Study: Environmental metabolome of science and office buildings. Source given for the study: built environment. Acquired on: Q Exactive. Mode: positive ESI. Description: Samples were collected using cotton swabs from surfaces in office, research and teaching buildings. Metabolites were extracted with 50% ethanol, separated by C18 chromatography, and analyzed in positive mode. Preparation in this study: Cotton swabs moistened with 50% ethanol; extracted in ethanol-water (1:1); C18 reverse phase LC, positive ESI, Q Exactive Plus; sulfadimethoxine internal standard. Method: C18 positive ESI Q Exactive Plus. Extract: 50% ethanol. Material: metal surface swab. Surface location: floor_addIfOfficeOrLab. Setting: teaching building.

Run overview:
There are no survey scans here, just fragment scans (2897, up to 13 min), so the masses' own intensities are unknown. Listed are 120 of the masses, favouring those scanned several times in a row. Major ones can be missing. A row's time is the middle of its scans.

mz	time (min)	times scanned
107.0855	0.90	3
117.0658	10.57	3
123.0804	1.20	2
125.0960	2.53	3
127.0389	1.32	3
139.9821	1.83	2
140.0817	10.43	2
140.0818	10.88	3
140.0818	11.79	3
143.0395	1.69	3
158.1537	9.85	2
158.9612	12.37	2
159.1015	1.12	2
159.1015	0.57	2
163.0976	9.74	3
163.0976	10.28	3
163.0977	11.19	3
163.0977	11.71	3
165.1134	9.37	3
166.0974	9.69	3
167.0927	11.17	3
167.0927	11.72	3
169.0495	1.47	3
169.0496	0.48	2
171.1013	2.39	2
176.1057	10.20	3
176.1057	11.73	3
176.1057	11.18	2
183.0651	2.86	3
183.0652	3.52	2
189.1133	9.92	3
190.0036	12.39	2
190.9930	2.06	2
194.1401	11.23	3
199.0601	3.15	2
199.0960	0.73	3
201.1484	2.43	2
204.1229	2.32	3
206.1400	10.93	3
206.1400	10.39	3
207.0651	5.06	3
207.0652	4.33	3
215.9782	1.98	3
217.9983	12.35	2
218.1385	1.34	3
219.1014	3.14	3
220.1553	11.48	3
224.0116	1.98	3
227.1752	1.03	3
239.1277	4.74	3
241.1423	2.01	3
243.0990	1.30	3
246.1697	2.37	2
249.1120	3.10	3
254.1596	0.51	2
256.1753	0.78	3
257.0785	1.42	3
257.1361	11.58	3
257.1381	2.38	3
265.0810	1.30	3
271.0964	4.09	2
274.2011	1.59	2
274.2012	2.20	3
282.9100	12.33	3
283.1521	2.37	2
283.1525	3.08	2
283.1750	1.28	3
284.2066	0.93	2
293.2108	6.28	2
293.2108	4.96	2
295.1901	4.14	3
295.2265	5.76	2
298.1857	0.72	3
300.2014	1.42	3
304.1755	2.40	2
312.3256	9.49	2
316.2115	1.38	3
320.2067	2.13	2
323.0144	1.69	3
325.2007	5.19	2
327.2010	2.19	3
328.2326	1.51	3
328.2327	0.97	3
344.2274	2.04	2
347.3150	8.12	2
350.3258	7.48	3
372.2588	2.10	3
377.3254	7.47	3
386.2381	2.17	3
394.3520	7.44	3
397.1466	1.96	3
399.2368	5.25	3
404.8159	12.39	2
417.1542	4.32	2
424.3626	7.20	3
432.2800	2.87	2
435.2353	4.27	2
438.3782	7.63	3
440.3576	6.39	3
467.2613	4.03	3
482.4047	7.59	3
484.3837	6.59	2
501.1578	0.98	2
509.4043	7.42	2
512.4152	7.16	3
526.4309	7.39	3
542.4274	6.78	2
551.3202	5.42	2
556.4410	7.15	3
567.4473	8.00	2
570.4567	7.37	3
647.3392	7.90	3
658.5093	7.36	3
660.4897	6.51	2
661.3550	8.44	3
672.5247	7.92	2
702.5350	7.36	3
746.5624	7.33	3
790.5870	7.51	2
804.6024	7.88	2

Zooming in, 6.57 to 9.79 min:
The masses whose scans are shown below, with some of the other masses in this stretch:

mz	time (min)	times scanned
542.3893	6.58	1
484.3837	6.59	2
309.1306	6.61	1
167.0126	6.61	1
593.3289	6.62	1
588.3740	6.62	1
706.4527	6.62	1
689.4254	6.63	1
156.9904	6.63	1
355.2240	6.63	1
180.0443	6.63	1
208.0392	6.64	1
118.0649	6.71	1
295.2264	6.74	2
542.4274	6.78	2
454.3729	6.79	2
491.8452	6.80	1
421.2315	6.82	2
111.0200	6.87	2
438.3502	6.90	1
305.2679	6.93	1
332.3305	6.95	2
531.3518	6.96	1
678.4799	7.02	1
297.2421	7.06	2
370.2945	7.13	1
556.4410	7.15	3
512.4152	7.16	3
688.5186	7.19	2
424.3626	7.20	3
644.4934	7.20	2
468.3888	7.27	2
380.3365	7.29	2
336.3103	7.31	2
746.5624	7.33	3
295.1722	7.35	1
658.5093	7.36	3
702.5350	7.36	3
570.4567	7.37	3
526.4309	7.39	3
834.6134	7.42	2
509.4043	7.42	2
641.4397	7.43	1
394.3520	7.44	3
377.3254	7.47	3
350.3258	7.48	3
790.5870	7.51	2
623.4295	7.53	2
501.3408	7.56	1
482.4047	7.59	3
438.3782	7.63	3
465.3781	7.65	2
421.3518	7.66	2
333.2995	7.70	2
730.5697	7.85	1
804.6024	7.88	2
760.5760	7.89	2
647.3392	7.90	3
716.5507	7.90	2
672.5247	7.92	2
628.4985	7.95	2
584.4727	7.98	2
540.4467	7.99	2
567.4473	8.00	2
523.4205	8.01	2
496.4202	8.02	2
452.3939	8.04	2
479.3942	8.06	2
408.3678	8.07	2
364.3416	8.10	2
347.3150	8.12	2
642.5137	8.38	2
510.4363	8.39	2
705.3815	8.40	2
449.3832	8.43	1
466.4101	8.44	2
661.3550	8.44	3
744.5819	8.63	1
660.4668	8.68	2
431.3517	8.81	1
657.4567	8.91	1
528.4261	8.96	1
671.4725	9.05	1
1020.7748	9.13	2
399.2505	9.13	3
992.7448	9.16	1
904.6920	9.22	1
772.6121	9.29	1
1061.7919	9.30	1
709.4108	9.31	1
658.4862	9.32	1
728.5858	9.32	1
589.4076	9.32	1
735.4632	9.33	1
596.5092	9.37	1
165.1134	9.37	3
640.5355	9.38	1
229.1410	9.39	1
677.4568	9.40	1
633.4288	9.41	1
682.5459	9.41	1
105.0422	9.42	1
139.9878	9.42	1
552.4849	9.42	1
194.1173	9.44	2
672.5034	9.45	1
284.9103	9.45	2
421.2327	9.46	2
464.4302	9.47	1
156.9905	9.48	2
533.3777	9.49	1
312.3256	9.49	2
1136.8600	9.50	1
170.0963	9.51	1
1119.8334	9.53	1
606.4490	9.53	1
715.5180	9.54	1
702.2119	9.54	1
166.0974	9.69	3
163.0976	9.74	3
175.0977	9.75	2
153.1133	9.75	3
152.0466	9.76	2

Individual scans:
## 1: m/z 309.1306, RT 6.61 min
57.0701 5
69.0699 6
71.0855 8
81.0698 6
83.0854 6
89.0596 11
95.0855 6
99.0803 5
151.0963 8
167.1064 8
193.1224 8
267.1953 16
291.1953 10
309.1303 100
C14H22NaO6+; most likely C14H22O6 as [M+Na]+. No structure assigned. This scan alone may not settle the call. (p = 0.72).
Fragment ions: 57.0701: C4H9+; 69.0699: C5H9+; 71.0855: C5H11+; 81.0698: C6H9+; 83.0854: C6H11+; 89.0596: C4H9O2+; 95.0855: C7H11+; 99.0803: C6H11O+; 151.0963: C6H15O4+; 167.1064: C10H15O2+; 193.1224: C12H17O2+; 309.1303: C14H22NaO6+ (precursor)

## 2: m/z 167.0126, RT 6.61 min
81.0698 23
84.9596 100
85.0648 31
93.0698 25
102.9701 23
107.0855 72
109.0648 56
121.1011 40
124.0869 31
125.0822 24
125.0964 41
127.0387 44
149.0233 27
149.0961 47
Likely calcium adduct ion: CaC5H7N2O2+. This scan alone may not settle the call. (p = 0.87)

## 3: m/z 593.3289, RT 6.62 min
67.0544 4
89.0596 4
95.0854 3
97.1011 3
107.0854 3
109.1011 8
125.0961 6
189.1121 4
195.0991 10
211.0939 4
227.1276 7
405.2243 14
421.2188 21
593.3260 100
Best ion formula, uncertain: C30H50NaO10+.
Fragment ions: 67.0544: C5H7+; 89.0596: C4H9O2+; 95.0854: C7H11+; 97.1011: C7H13+; 107.0854: C8H11+; 109.1011: C8H13+; 125.0961: C8H13O+; 189.1121: C9H17O4+; 195.0991: C9H16NaO3+; 211.0939: C9H16NaO4+; 227.1276: C12H19O4+; 405.2243: C21H34NaO6+; 421.2188: C21H34NaO7+; 593.3260: C30H50NaO10+ (precursor)

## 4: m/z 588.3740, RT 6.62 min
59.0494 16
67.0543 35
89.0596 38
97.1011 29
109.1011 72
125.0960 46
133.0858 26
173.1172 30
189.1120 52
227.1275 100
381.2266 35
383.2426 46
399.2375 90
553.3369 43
Best ion formula, uncertain: C30H54NO10+.
Fragment ions: 59.0494: C3H7O+; 67.0543: C5H7+; 89.0596: C4H9O2+; 97.1011: C7H13+; 109.1011: C8H13+; 125.0960: C8H13O+; 133.0858: C6H13O3+; 173.1172: C9H17O3+; 189.1120: C9H17O4+; 227.1275: C12H19O4+; 381.2266: C21H33O6+; 383.2426: C21H35O6+; 399.2375: C21H35O7+; 553.3369: C30H49O9+ (H2O + NH3 lost)

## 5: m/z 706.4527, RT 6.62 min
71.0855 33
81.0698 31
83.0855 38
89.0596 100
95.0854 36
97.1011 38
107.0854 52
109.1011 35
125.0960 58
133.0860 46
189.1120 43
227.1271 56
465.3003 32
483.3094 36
Ranked ion formulas (unconfirmed): C39H64NO10+ 0.71. If C39H64NO10+: assigned ions: 483.3094 C30H43O5+, 227.1271 C12H19O4+, 189.1120 C9H17O4+, 125.0960 C8H13O+, 109.1011 C8H13+, 107.0854 C8H11+, 97.1011 C7H13+, 95.0854 C7H11+, 83.0855 C6H11+, 81.0698 C6H9+, 71.0855 C5H11+. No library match.

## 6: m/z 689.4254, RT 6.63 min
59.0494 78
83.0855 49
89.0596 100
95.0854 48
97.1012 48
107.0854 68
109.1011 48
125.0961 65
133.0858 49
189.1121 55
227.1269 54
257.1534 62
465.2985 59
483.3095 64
Low-mass fragments fit 133.0858 C6H13O3+, 125.0961 C8H13O+, 109.1011 C8H13+, 107.0854 C8H11+, 97.1012 C7H13+, 95.0854 C7H11+, 89.0596 C4H9O2+, 83.0855 C6H11+, 59.0494 C3H7O+. Possible markers: 133.0858 (polyethylene glycol unit), 89.0596 (polyethylene glycol unit). No formula scored well. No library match.

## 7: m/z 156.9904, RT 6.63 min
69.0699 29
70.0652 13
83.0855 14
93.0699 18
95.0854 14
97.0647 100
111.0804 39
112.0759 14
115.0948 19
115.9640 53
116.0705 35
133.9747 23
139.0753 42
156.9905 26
No formula scored well. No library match.

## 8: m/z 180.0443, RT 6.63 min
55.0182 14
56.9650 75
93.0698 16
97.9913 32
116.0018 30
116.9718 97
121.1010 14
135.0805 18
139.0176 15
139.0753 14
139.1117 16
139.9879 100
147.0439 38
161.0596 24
Low-mass fragments fit 55.0182 C3H3O+. No formula scored well. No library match.

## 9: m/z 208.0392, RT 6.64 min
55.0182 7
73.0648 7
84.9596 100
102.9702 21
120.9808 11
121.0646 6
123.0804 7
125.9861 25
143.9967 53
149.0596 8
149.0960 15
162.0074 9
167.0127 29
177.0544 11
Likely calcium adduct ion: CaC7H10N3O2+. This scan alone may not settle the call. (p = 0.79)

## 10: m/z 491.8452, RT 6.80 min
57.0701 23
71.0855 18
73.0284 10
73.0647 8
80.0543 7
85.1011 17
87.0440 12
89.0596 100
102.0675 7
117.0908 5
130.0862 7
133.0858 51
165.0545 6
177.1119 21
Low-mass fragments fit 133.0858 C6H13O3+, 130.0862 C6H12NO2+, 117.0908 C6H13O2+, 89.0596 C4H9O2+, 87.0440 C4H7O2+, 85.1011 C6H13+, 73.0647 C4H9O+, 73.0284 C3H5O2+, 71.0855 C5H11+, 57.0701 C4H9+. Possible markers: 133.0858 (polyethylene glycol unit), 89.0596 (polyethylene glycol unit). No formula scored well. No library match.

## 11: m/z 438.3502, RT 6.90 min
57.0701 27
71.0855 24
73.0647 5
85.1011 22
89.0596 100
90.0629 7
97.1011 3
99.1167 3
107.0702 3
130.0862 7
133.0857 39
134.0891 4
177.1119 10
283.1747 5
Low-mass fragments fit 133.0857 C6H13O3+, 130.0862 C6H12NO2+, 89.0596 C4H9O2+, 85.1011 C6H13+, 73.0647 C4H9O+, 71.0855 C5H11+, 57.0701 C4H9+. Possible markers: 133.0857 (polyethylene glycol unit), 89.0596 (polyethylene glycol unit). No formula scored well. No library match.

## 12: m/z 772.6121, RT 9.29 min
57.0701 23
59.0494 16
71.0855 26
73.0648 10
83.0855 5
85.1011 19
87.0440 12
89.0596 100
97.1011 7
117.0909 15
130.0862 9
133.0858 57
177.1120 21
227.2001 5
[M+NH4]+ of C40H82O12; a weak lead is CCCCCCCCCCCCCCCCCCOCCOCCOCCOCCOCCOCCOCCOCCOCCOCCOCCO or something close to it. (p = 0.57). Likely class: Organooxygen compounds.
Fragment ions: 57.0701: C4H9+; 59.0494: C3H7O+; 71.0855: C5H11+; 73.0648: C4H9O+; 83.0855: C6H11+; 85.1011: C6H13+; 87.0440: C4H7O2+; 89.0596: C4H9O2+; 97.1011: C7H13+; 117.0909: C6H13O2+; 133.0858: C6H13O3+; 177.1120: C8H17O4+; 227.2001: C14H27O2+

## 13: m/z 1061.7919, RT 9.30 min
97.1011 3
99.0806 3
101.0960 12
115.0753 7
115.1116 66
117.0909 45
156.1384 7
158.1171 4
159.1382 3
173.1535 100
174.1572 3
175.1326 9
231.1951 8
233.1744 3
Low-mass fragments fit 173.1535 C10H21O2+, 156.1384 C9H18NO+, 117.0909 C6H13O2+, 115.1116 C7H15O+, 115.0753 C6H11O2+, 101.0960 C6H13O+. No formula scored well. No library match.

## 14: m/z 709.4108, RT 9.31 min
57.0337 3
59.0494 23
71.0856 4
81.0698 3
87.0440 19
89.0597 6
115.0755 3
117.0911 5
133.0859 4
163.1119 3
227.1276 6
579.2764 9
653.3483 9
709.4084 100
Losses from the precursor: C4H8 to 653.3483. Low-mass fragments fit 163.1119 C11H15O+, 133.0859 C6H13O3+, 117.0911 C6H13O2+, 115.0755 C6H11O2+, 89.0597 C4H9O2+, 87.0440 C4H7O2+, 81.0698 C6H9+, 71.0856 C5H11+, 59.0494 C3H7O+, 57.0337 C3H5O+. Possible markers: 133.0859 (polyethylene glycol unit), 89.0597 (polyethylene glycol unit). Ranked ion formulas (unconfirmed): C33H61N2O14+ 0.40. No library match.

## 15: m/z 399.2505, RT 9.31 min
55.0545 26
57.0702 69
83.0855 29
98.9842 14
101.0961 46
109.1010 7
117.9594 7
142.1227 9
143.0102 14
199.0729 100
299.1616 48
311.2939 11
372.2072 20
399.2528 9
[M+H]+ of C18H39O7P, probably Tri(butoxyethyl)phosphate, CCCCOCCOP(=O)(OCCOCCCC)OCCOCCCC. (p = 0.78). Likely class: Organic phosphoric acids and derivatives.
Candidates for C18H39O7P [M+H]+, with the chance of each: Tri(butoxyethyl)phosphate, CCCCOCCOP(=O)(OCCOCCCC)OCCOCCCC (0.78); something else (0.22)
Fragment ions: 55.0545: C4H7+; 57.0702: C4H9+ (*CCCC); 83.0855: C6H11+; 98.9842: H4O4P+; 101.0961: C6H13O+ (*CCOCCCC); 109.1010: C8H13+; 143.0102: C2H8O5P+; 199.0729: C6H16O5P+; 299.1616: C12H28O6P+ (*OP(=O)(OCCOCCCC)OCCOCCCC); 399.2528: C18H40O7P+ (precursor)

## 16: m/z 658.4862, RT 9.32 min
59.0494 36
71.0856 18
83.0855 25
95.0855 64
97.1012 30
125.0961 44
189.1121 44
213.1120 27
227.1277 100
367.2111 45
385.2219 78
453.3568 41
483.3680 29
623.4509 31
Best ion formula, uncertain: C36H68NO9+.
Fragment ions: 59.0494: C3H7O+; 71.0856: C5H11+; 83.0855: C6H11+; 95.0855: C7H11+; 97.1012: C7H13+; 125.0961: C8H13O+; 189.1121: C9H17O4+; 213.1120: C11H17O4+; 227.1277: C12H19O4+; 385.2219: C20H33O7+; 453.3568: C27H49O5+; 483.3680: C28H51O6+; 623.4509: C36H63O8+ (H2O + NH3 lost)

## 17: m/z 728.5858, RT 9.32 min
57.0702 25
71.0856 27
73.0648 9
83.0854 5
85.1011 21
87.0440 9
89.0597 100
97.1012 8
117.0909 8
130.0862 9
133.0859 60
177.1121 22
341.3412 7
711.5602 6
[M+NH4]+ of C38H78O11; a weak lead is CCCCCCCCCCCCCCCCCCOCCOCCOCCOCCOCCOCCOCCOCCOCCOCCO or something close to it. (p = 0.68). Likely class: Organooxygen compounds.
Fragment ions: 57.0702: C4H9+; 71.0856: C5H11+; 73.0648: C4H9O+; 83.0854: C6H11+; 85.1011: C6H13+; 87.0440: C4H7O2+; 97.1012: C7H13+; 117.0909: C6H13O2+; 341.3412: C22H45O2+; 711.5602: C38H79O11+ (NH3 lost)

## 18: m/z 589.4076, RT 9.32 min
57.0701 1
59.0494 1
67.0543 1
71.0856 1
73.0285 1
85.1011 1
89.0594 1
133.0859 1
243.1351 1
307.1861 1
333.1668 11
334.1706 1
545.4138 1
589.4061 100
C33H58NaO7+; most likely C33H58O7 as [M+Na]+. No structure assigned. Another ion of the same compound would help confirm this. (p = 0.71).
Fragment ions: 57.0701: C4H9+; 59.0494: C3H7O+; 67.0543: C5H7+; 71.0856: C5H11+; 73.0285: C3H5O2+; 85.1011: C6H13+; 243.1351: C14H20NaO2+; 333.1668: C17H26NaO5+; 589.4061: C33H58NaO7+ (precursor)

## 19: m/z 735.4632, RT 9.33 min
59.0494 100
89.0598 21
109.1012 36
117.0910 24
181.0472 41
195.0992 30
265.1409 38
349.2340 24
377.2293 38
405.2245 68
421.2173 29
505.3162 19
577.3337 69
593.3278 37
Low-mass fragments fit 117.0910 C6H13O2+, 109.1012 C8H13+, 89.0598 C4H9O2+, 59.0494 C3H7O+. Possible markers: 89.0598 (polyethylene glycol unit). No formula scored well. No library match.

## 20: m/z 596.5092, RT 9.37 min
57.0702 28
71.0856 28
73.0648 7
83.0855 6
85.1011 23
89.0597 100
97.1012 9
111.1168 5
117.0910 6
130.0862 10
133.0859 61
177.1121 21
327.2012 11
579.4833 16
[M+NH4]+ of C32H66O8; a weak lead is CCCCCCCCCCCCCCCCCCOCCOCCOCCOCCOCCOCCOCCO or something close to it. (p = 0.51). Likely class: Organooxygen compounds.
Fragment ions: 57.0702: C4H9+; 71.0856: C5H11+; 73.0648: C4H9O+; 83.0855: C6H11+; 85.1011: C6H13+; 97.1012: C7H13+; 111.1168: C8H15+; 117.0910: C6H13O2+; 327.2012: C14H31O8+; 579.4833: C32H67O8+ (NH3 lost)

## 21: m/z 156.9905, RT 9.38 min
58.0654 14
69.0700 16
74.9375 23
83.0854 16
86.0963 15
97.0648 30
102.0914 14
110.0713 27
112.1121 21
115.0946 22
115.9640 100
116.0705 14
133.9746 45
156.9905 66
Likely inorganic or metal-containing ion. This scan alone may not settle the call. (p = 0.78)

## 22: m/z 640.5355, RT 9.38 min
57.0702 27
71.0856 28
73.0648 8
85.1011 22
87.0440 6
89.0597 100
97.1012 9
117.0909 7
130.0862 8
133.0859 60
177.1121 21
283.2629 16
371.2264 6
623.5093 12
[M+NH4]+ of C34H70O9; a weak lead is CCCCCCCCCCCCCCCCCCOCCOCCOCCOCCOCCOCCOCCOCCO or something close to it. (p = 0.60). Likely class: Organooxygen compounds.
Fragment ions: 57.0702: C4H9+; 71.0856: C5H11+; 73.0648: C4H9O+; 85.1011: C6H13+; 87.0440: C4H7O2+; 97.1012: C7H13+; 117.0909: C6H13O2+; 283.2629: C18H35O2+; 371.2264: C16H35O9+; 623.5093: C34H71O9+ (NH3 lost)

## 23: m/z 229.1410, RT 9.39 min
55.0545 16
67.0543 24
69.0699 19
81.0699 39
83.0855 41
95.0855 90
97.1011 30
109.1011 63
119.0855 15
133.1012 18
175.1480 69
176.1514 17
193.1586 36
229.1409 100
No formula scored well. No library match.

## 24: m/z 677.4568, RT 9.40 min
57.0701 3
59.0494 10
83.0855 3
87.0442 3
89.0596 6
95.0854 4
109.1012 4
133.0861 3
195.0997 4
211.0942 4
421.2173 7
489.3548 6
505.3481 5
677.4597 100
Best ion formula, uncertain: C37H66NaO9+.
Fragment ions: 57.0701: C4H9+; 59.0494: C3H7O+; 83.0855: C6H11+; 87.0442: C4H7O2+; 95.0854: C7H11+; 109.1012: C8H13+; 195.0997: C9H16NaO3+; 211.0942: C9H16NaO4+; 489.3548: C28H50NaO5+; 505.3481: C28H50NaO6+; 677.4597: C37H66NaO9+ (precursor)

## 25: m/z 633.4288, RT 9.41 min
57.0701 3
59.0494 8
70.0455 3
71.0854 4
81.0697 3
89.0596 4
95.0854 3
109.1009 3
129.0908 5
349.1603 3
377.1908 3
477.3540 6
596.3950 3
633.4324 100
Low-mass fragments fit 129.0908 C7H13O2+, 109.1009 C8H13+, 95.0854 C7H11+, 89.0596 C4H9O2+, 81.0697 C6H9+, 71.0854 C5H11+, 59.0494 C3H7O+, 57.0701 C4H9+. Possible markers: 89.0596 (polyethylene glycol unit). No formula scored well. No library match.

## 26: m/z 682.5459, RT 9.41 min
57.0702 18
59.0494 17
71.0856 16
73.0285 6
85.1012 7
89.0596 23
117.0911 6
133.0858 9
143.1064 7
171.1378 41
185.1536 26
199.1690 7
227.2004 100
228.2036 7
Low-mass fragments fit 171.1378 C10H19O2+, 143.1064 C8H15O2+, 133.0858 C6H13O3+, 117.0911 C6H13O2+, 89.0596 C4H9O2+, 85.1012 C6H13+, 73.0285 C3H5O2+, 71.0856 C5H11+, 59.0494 C3H7O+, 57.0702 C4H9+. Possible markers: 89.0596 (polyethylene glycol unit). Ranked ion formulas (unconfirmed): C36H76NO10+ 0.33. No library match.

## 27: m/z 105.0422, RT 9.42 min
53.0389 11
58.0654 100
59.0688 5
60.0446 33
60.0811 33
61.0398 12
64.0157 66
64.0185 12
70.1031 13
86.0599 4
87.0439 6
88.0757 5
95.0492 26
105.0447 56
Low-mass fragments fit 60.0446 C2H6NO+, 53.0389 C4H5+. No formula scored well. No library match.

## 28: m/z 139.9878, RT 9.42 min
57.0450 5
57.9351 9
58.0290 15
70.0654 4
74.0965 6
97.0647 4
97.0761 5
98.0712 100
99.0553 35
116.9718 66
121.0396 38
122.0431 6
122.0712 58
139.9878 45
No formula scored well. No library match.

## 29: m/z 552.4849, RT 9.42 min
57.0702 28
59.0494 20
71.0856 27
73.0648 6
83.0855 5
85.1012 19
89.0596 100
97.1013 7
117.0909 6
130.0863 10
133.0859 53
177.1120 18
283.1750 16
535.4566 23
[M+NH4]+ of C30H62O7; a weak lead is CCCCCCCCCCCCCCCCCCOCCOCCOCCOCCOCCOCCO or something close to it. (p = 0.66). Likely class: Organooxygen compounds.
Fragment ions: 57.0702: C4H9+; 59.0494: C3H7O+; 71.0856: C5H11+; 73.0648: C4H9O+; 83.0855: C6H11+; 85.1012: C6H13+; 97.1013: C7H13+; 117.0909: C6H13O2+; 283.1750: C12H27O7+; 535.4566: C30H63O7+ (NH3 lost)

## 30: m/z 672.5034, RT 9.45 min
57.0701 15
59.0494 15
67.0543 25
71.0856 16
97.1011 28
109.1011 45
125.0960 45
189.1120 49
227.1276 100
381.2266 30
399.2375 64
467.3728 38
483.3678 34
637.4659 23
Best ion formula, uncertain: C37H70NO9+.
Fragment ions: 57.0701: C4H9+; 59.0494: C3H7O+; 67.0543: C5H7+; 71.0856: C5H11+; 97.1011: C7H13+; 109.1011: C8H13+; 125.0960: C8H13O+; 189.1120: C9H17O4+; 227.1276: C12H19O4+; 399.2375: C21H35O7+; 467.3728: C28H51O5+; 483.3678: C28H51O6+; 637.4659: C37H65O8+ (H2O + NH3 lost)

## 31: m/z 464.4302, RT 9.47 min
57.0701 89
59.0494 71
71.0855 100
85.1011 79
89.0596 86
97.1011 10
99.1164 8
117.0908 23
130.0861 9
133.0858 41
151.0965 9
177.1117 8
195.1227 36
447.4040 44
[M+NH4]+ of C26H54O5; a weak lead is 2-[2-[2-(2-octadecoxyethoxy)ethoxy]ethoxy]ethanol, CCCCCCCCCCCCCCCCCCOCCOCCOCCOCCO or something close to it. (p = 0.52). Likely class: Organooxygen compounds.
Candidates for C26H54O5 [M+NH4]+, with the chance of each: 2-[2-[2-(2-octadecoxyethoxy)ethoxy]ethoxy]ethanol, CCCCCCCCCCCCCCCCCCOCCOCCOCCOCCO (0.42); something else (0.58)
Fragment ions: 57.0701: C4H9+; 59.0494: C3H7O+; 71.0855: C5H11+; 85.1011: C6H13+; 97.1011: C7H13+; 99.1164: C7H15+; 117.0908: C6H13O2+; 151.0965: C6H15O4+; 195.1227: C8H19O5+; 447.4040: C26H55O5+ (NH3 lost)

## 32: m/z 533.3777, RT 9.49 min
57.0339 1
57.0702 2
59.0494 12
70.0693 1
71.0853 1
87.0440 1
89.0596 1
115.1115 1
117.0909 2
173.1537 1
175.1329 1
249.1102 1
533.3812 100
Low-mass fragments fit 173.1537 C10H21O2+, 117.0909 C6H13O2+, 115.1115 C7H15O+, 89.0596 C4H9O2+, 87.0440 C4H7O2+, 71.0853 C5H11+, 59.0494 C3H7O+, 57.0702 C4H9+, 57.0339 C3H5O+. Ranked ion formulas (unconfirmed): C27H53N2O8+ 0.10. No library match.

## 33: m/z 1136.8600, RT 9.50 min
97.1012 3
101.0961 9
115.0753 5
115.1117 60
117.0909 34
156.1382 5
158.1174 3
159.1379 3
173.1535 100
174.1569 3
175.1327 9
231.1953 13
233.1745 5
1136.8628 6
Low-mass fragments fit 173.1535 C10H21O2+, 117.0909 C6H13O2+, 115.1117 C7H15O+, 115.0753 C6H11O2+, 101.0961 C6H13O+. No formula scored well. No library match.

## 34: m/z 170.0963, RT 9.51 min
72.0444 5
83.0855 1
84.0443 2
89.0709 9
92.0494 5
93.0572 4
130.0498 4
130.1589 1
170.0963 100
Composition C12H12N+; not identified further. May be an in-source fragment.

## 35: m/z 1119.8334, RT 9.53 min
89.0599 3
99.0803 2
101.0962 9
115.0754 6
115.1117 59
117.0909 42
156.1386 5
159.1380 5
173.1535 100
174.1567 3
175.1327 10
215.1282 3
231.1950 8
Low-mass fragments fit 173.1535 C10H21O2+, 159.1380 C9H19O2+, 156.1386 C9H18NO+, 117.0909 C6H13O2+, 115.1117 C7H15O+, 115.0754 C6H11O2+, 101.0962 C6H13O+. No formula scored well. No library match.

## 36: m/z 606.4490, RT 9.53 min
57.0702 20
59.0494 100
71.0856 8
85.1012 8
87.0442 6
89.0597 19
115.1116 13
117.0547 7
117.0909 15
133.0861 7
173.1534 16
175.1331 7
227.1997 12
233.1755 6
Best ion formula, uncertain: C32H65NO7P+. (p = 0.51).
Fragment ions: 57.0702: C4H9+; 59.0494: C3H7O+; 71.0856: C5H11+; 85.1012: C6H13+; 87.0442: C4H7O2+; 115.1116: C7H15O+; 117.0547: C5H9O3+; 117.0909: C6H13O2+; 173.1534: C10H21O2+; 175.1331: C9H19O3+; 227.1997: C14H27O2+; 233.1755: C12H25O4+

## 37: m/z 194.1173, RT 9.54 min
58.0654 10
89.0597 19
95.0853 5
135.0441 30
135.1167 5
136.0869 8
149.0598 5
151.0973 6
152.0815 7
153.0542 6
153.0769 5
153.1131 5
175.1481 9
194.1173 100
C11H16NO2+; most likely C11H15NO2 as [M+H]+. No structure assigned. (p = 0.84).
Fragment ions: 58.0654: C3H8N+; 95.0853: C7H11+ (C4H5NO2 lost); 135.0441: C8H7O2+ (C3H9N lost); 135.1167: C10H15+ (CHNO2 lost); 149.0598: C9H9O2+ (C2H7N lost); 194.1173: C11H16NO2+ (precursor)

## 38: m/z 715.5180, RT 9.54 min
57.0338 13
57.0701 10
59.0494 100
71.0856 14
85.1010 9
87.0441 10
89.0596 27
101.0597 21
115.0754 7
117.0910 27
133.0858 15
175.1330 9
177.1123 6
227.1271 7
[M+H]+ of C36H74O13; best candidate, uncertain: PPG (12), CC(O)COC(C)COC(C)COC(C)COC(C)COC(C)COC(C)COC(C)COC(C)COC(C)COC(C)COC(C)CO. (p = 0.69). Likely class: Organooxygen compounds.
Candidates for C36H74O13 [M+H]+, with the chance of each: PPG (12), CC(O)COC(C)COC(C)COC(C)COC(C)COC(C)COC(C)COC(C)COC(C)COC(C)COC(C)COC(C)CO (0.69); something else (0.31)
Fragment ions: 57.0338: C3H5O+; 57.0701: C4H9+; 59.0494: C3H7O+; 71.0856: C5H11+; 85.1010: C6H13+; 87.0441: C4H7O2+; 89.0596: C4H9O2+; 101.0597: C5H9O2+; 115.0754: C6H11O2+; 117.0910: C6H13O2+; 133.0858: C6H13O3+; 175.1330: C9H19O3+; 177.1123: C8H17O4+; 227.1271: C12H19O4+

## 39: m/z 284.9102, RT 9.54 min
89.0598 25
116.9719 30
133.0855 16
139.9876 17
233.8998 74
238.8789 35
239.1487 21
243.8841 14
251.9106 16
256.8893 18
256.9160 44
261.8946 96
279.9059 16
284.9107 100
Likely inorganic or metal-containing ion. (p = 0.80)

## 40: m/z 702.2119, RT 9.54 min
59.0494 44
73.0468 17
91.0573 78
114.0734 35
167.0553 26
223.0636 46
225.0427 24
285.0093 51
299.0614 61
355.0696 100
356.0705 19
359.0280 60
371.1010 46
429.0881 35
Likely siloxane background ion. (p = 0.95)

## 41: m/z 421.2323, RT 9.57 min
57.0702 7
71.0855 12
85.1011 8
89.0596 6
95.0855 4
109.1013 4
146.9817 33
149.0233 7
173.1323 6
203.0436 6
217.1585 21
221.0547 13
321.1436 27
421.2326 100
[M+Na]+ of C18H39O7P, probably Tri(butoxyethyl)phosphate, CCCCOCCOP(=O)(OCCOCCCC)OCCOCCCC. (p = 0.77).
Candidates for C18H39O7P [M+Na]+, with the chance of each: Tri(butoxyethyl)phosphate, CCCCOCCOP(=O)(OCCOCCCC)OCCOCCCC (0.77); tris(6-hydroxyhexyl) phosphate, O=P(OCCCCCCO)(OCCCCCCO)OCCCCCCO (0.06); tris[2-(2-methylpropoxy)ethyl] phosphate, CC(C)COCCOP(=O)(OCCOCC(C)C)OCCOCC(C)C (0.04); something else (0.13)
Fragment ions: 57.0702: C4H9+ (*CCCC); 71.0855: C5H11+; 85.1011: C6H13+; 89.0596: C4H9O2+; 95.0855: C7H11+; 109.1013: C8H13+; 146.9817: C2H5NaO4P+; 173.1323: C13H17+; 203.0436: C6H13NaO4P+; 217.1585: C15H21O+; 221.0547: C6H15NaO5P+; 321.1436: C12H27NaO6P+; 421.2326: C18H39NaO7P+ (precursor)

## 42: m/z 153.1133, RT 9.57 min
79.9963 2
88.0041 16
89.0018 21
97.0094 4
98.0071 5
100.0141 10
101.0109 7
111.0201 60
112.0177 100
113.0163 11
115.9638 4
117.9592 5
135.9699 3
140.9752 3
Composition C7H13N4+; not identified further. This scan alone may not settle the call. Some main peaks are unassigned, so the spectrum may be mixed.

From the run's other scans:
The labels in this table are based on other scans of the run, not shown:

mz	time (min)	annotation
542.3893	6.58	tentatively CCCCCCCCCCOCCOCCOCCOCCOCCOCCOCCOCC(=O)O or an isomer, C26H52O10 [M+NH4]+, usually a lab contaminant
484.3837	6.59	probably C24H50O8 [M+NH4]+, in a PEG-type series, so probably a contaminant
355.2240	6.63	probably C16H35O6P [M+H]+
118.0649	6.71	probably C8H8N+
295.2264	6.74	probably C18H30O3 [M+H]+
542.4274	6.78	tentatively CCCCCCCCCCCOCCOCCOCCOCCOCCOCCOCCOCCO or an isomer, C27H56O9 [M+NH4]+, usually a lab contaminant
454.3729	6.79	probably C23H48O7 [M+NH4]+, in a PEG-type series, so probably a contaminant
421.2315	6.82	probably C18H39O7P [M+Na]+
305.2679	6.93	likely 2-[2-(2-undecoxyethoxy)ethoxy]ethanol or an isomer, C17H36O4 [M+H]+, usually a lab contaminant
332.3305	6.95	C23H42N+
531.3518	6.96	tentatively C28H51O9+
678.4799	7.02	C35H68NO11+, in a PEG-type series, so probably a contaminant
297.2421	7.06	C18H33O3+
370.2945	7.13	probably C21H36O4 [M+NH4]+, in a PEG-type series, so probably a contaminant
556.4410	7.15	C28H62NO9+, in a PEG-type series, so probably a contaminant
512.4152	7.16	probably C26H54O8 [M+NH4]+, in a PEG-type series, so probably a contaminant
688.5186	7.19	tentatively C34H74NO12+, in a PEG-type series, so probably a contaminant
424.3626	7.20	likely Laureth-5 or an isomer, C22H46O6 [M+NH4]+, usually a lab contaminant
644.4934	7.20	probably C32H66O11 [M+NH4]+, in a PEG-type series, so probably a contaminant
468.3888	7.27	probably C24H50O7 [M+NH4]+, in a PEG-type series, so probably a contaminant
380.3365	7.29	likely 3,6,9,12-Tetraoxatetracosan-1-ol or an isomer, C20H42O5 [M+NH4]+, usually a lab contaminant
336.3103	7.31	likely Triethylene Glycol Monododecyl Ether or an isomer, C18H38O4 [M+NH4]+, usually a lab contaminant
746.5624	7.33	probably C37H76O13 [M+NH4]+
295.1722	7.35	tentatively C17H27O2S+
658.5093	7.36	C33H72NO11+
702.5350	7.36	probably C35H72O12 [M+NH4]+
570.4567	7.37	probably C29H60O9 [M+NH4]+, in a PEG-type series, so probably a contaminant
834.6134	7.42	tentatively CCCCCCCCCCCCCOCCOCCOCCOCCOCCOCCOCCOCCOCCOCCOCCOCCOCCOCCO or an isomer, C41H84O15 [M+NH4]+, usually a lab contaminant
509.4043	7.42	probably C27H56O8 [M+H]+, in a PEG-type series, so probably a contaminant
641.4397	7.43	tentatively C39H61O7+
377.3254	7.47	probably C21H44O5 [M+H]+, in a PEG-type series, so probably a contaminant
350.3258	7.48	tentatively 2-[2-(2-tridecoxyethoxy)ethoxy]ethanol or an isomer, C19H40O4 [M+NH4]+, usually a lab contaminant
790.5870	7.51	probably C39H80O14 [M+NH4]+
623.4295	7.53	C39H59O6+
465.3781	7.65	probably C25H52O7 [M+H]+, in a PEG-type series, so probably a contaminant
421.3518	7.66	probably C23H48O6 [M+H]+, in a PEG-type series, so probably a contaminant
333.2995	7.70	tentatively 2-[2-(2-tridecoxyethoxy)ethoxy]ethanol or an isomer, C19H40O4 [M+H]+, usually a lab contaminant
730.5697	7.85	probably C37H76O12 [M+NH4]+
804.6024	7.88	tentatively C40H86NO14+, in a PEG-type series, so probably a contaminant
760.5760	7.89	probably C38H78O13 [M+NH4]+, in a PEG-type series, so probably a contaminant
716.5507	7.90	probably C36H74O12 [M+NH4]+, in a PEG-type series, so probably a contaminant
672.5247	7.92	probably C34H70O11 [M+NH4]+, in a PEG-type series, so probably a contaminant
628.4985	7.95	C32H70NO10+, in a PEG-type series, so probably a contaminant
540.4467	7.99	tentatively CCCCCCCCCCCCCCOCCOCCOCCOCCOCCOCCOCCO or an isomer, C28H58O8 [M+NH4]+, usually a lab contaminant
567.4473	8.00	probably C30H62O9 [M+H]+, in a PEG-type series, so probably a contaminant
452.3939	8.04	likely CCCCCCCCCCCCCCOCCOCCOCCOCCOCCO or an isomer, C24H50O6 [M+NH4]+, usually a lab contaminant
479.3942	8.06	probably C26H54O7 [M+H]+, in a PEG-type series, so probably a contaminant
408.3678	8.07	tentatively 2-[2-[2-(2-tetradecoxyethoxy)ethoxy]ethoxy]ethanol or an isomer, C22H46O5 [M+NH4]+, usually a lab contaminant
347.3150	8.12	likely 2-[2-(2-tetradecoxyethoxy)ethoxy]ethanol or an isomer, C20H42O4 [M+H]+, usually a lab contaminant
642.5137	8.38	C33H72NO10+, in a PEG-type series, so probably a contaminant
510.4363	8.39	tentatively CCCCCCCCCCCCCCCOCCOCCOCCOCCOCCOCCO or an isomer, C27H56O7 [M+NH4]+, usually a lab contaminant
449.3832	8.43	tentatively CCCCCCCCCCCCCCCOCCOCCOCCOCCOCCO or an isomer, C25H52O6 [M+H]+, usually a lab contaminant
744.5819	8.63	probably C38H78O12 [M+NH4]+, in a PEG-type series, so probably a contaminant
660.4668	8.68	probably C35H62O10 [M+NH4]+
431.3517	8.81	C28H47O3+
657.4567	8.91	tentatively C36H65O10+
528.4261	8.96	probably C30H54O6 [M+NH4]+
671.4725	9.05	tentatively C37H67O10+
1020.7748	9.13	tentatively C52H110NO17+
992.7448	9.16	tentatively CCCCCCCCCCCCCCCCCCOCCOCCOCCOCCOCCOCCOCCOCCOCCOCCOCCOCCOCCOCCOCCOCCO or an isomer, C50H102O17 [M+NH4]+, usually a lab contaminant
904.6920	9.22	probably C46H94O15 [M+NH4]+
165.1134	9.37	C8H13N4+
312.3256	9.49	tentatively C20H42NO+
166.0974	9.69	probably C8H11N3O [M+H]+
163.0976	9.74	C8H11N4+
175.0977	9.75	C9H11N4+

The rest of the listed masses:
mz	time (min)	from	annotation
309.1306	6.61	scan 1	probably C14H22O6 [M+Na]+
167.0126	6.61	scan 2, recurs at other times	probably a calcium adduct ion (perhaps background, or a peak's tail)
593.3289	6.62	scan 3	tentatively C30H50NaO10+
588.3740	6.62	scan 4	tentatively C30H54NO10+
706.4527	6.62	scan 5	no label
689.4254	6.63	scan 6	no label
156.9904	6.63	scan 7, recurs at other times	no label (perhaps background, or a peak's tail)
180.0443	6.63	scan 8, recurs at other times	no label (perhaps background, or a peak's tail)
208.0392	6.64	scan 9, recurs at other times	probably a calcium adduct ion (perhaps background, or a peak's tail)
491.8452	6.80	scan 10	no label
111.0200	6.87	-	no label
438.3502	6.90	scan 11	no label
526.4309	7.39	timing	probably [M+NH4]+ of the molecule that gives 509.4043 (C27H56O8), in a PEG-type series, so probably a contaminant
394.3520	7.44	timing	probably [M+NH4]+ of the molecule that gives 377.3254 (C21H44O5), in a PEG-type series, so probably a contaminant
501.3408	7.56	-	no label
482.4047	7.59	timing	probably [M+NH4]+ of the molecule that gives 465.3781 (C25H52O7), in a PEG-type series, so probably a contaminant
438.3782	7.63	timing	probably [M+NH4]+ of the molecule that gives 421.3518 (C23H48O6), in a PEG-type series, so probably a contaminant
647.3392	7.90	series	likely a PEG-type polymer or detergent, one of a series with steps of C2H4O
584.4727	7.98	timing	probably [M+NH4]+ of the molecule that gives 567.4473 (C30H62O9), in a PEG-type series, so probably a contaminant
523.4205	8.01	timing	probably [M+H]+ of the molecule that gives 540.4467 (tentatively CCCCCCCCCCCCCCOCCOCCOCCOCCOCCOCCOCCO or an isomer), usually a lab contaminant
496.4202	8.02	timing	probably [M+NH4]+ of the molecule that gives 479.3942 (C26H54O7), in a PEG-type series, so probably a contaminant
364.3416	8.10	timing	probably [M+NH4]+ of the molecule that gives 347.3150 (likely 2-[2-(2-tetradecoxyethoxy)ethoxy]ethanol or an isomer), usually a lab contaminant
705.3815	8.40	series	likely a PEG-type polymer or detergent, one of a series with steps of C2H4O
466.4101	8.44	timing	probably [M+NH4]+ of the molecule that gives 449.3832 (tentatively CCCCCCCCCCCCCCCOCCOCCOCCOCCOCCO or an isomer), usually a lab contaminant
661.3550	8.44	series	likely a PEG-type polymer or detergent, one of a series with steps of C2H4O
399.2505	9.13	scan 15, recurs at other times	likely Tri(butoxyethyl)phosphate, C18H39O7P [M+H]+, usually a lab contaminant (perhaps background, or a peak's tail)
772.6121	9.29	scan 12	tentatively CCCCCCCCCCCCCCCCCCOCCOCCOCCOCCOCCOCCOCCOCCOCCOCCOCCO or an isomer, C40H82O12 [M+NH4]+, usually a lab contaminant
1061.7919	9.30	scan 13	no label
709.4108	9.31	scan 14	no label
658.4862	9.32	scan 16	tentatively C36H68NO9+
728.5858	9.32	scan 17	tentatively CCCCCCCCCCCCCCCCCCOCCOCCOCCOCCOCCOCCOCCOCCOCCOCCO or an isomer, C38H78O11 [M+NH4]+, usually a lab contaminant
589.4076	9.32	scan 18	probably C33H58O7 [M+Na]+
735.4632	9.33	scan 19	no label
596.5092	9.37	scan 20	tentatively CCCCCCCCCCCCCCCCCCOCCOCCOCCOCCOCCOCCOCCO or an isomer, C32H66O8 [M+NH4]+, usually a lab contaminant
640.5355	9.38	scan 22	tentatively CCCCCCCCCCCCCCCCCCOCCOCCOCCOCCOCCOCCOCCOCCO or an isomer, C34H70O9 [M+NH4]+, usually a lab contaminant
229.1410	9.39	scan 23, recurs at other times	no label (perhaps background, or a peak's tail)
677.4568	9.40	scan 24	tentatively C37H66NaO9+
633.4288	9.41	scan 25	no label
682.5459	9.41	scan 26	no label
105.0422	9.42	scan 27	no label
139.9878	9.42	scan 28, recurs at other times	no label (perhaps background, or a peak's tail)
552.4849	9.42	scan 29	tentatively CCCCCCCCCCCCCCCCCCOCCOCCOCCOCCOCCOCCO or an isomer, C30H62O7 [M+NH4]+, usually a lab contaminant
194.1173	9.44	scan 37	probably C11H15NO2 [M+H]+
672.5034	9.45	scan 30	tentatively C37H70NO9+
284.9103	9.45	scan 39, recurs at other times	probably an inorganic or metal-containing ion (perhaps background, or a peak's tail)
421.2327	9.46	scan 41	likely Tri(butoxyethyl)phosphate, C18H39O7P [M+Na]+, usually a lab contaminant
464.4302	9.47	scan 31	tentatively 2-[2-[2-(2-octadecoxyethoxy)ethoxy]ethoxy]ethanol or an isomer, C26H54O5 [M+NH4]+, usually a lab contaminant
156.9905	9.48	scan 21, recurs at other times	probably an inorganic or metal-containing ion (perhaps background, or a peak's tail)
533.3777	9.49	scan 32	no label
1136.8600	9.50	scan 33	no label
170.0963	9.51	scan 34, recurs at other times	probably C12H12N+ (perhaps background, or a peak's tail)
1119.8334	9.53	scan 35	no label
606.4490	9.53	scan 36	tentatively C32H65NO7P+
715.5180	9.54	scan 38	tentatively PPG (12), C36H74O13 [M+H]+, usually a lab contaminant
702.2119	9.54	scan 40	probably a siloxane background ion
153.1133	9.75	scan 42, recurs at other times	probably C7H13N4+ (the spectrum may be mixed) (perhaps background, or a peak's tail)
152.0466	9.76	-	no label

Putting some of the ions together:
- At 7.42 min, 2 masses probably come from one molecule, C27H56O8, in a PEG-type series, so probably a contaminant: 509.4043 [M+H]+ and 526.4309 [M+NH4]+.
- At 7.47 min, 2 masses probably come from one molecule, C21H44O5, in a PEG-type series, so probably a contaminant: 377.3254 [M+H]+ and 394.3520 [M+NH4]+.
- At 7.65 min, 2 masses probably come from one molecule, C25H52O7, in a PEG-type series, so probably a contaminant: 465.3781 [M+H]+ and 482.4047 [M+NH4]+.
- At 7.66 min, 2 masses probably come from one molecule, C23H48O6, in a PEG-type series, so probably a contaminant: 421.3518 [M+H]+ and 438.3782 [M+NH4]+.
- At 7.99 min, 2 masses probably come from one molecule, tentatively CCCCCCCCCCCCCCOCCOCCOCCOCCOCCOCCOCCO or an isomer (C28H58O8), usually a lab contaminant: 540.4467 [M+NH4]+ and 523.4205 [M+H]+.
- At 8.00 min, 2 masses probably come from one molecule, C30H62O9, in a PEG-type series, so probably a contaminant: 567.4473 [M+H]+ and 584.4727 [M+NH4]+.
- At 8.06 min, 2 masses probably come from one molecule, C26H54O7, in a PEG-type series, so probably a contaminant: 479.3942 [M+H]+ and 496.4202 [M+NH4]+.
- At 8.12 min, 2 masses probably come from one molecule, likely 2-[2-(2-tetradecoxyethoxy)ethoxy]ethanol or an isomer (C20H42O4), usually a lab contaminant: 347.3150 [M+H]+ and 364.3416 [M+NH4]+.
- At 8.43 min, 2 masses probably come from one molecule, tentatively CCCCCCCCCCCCCCCOCCOCCOCCOCCOCCO or an isomer (C25H52O6), usually a lab contaminant: 449.3832 [M+H]+ and 466.4101 [M+NH4]+.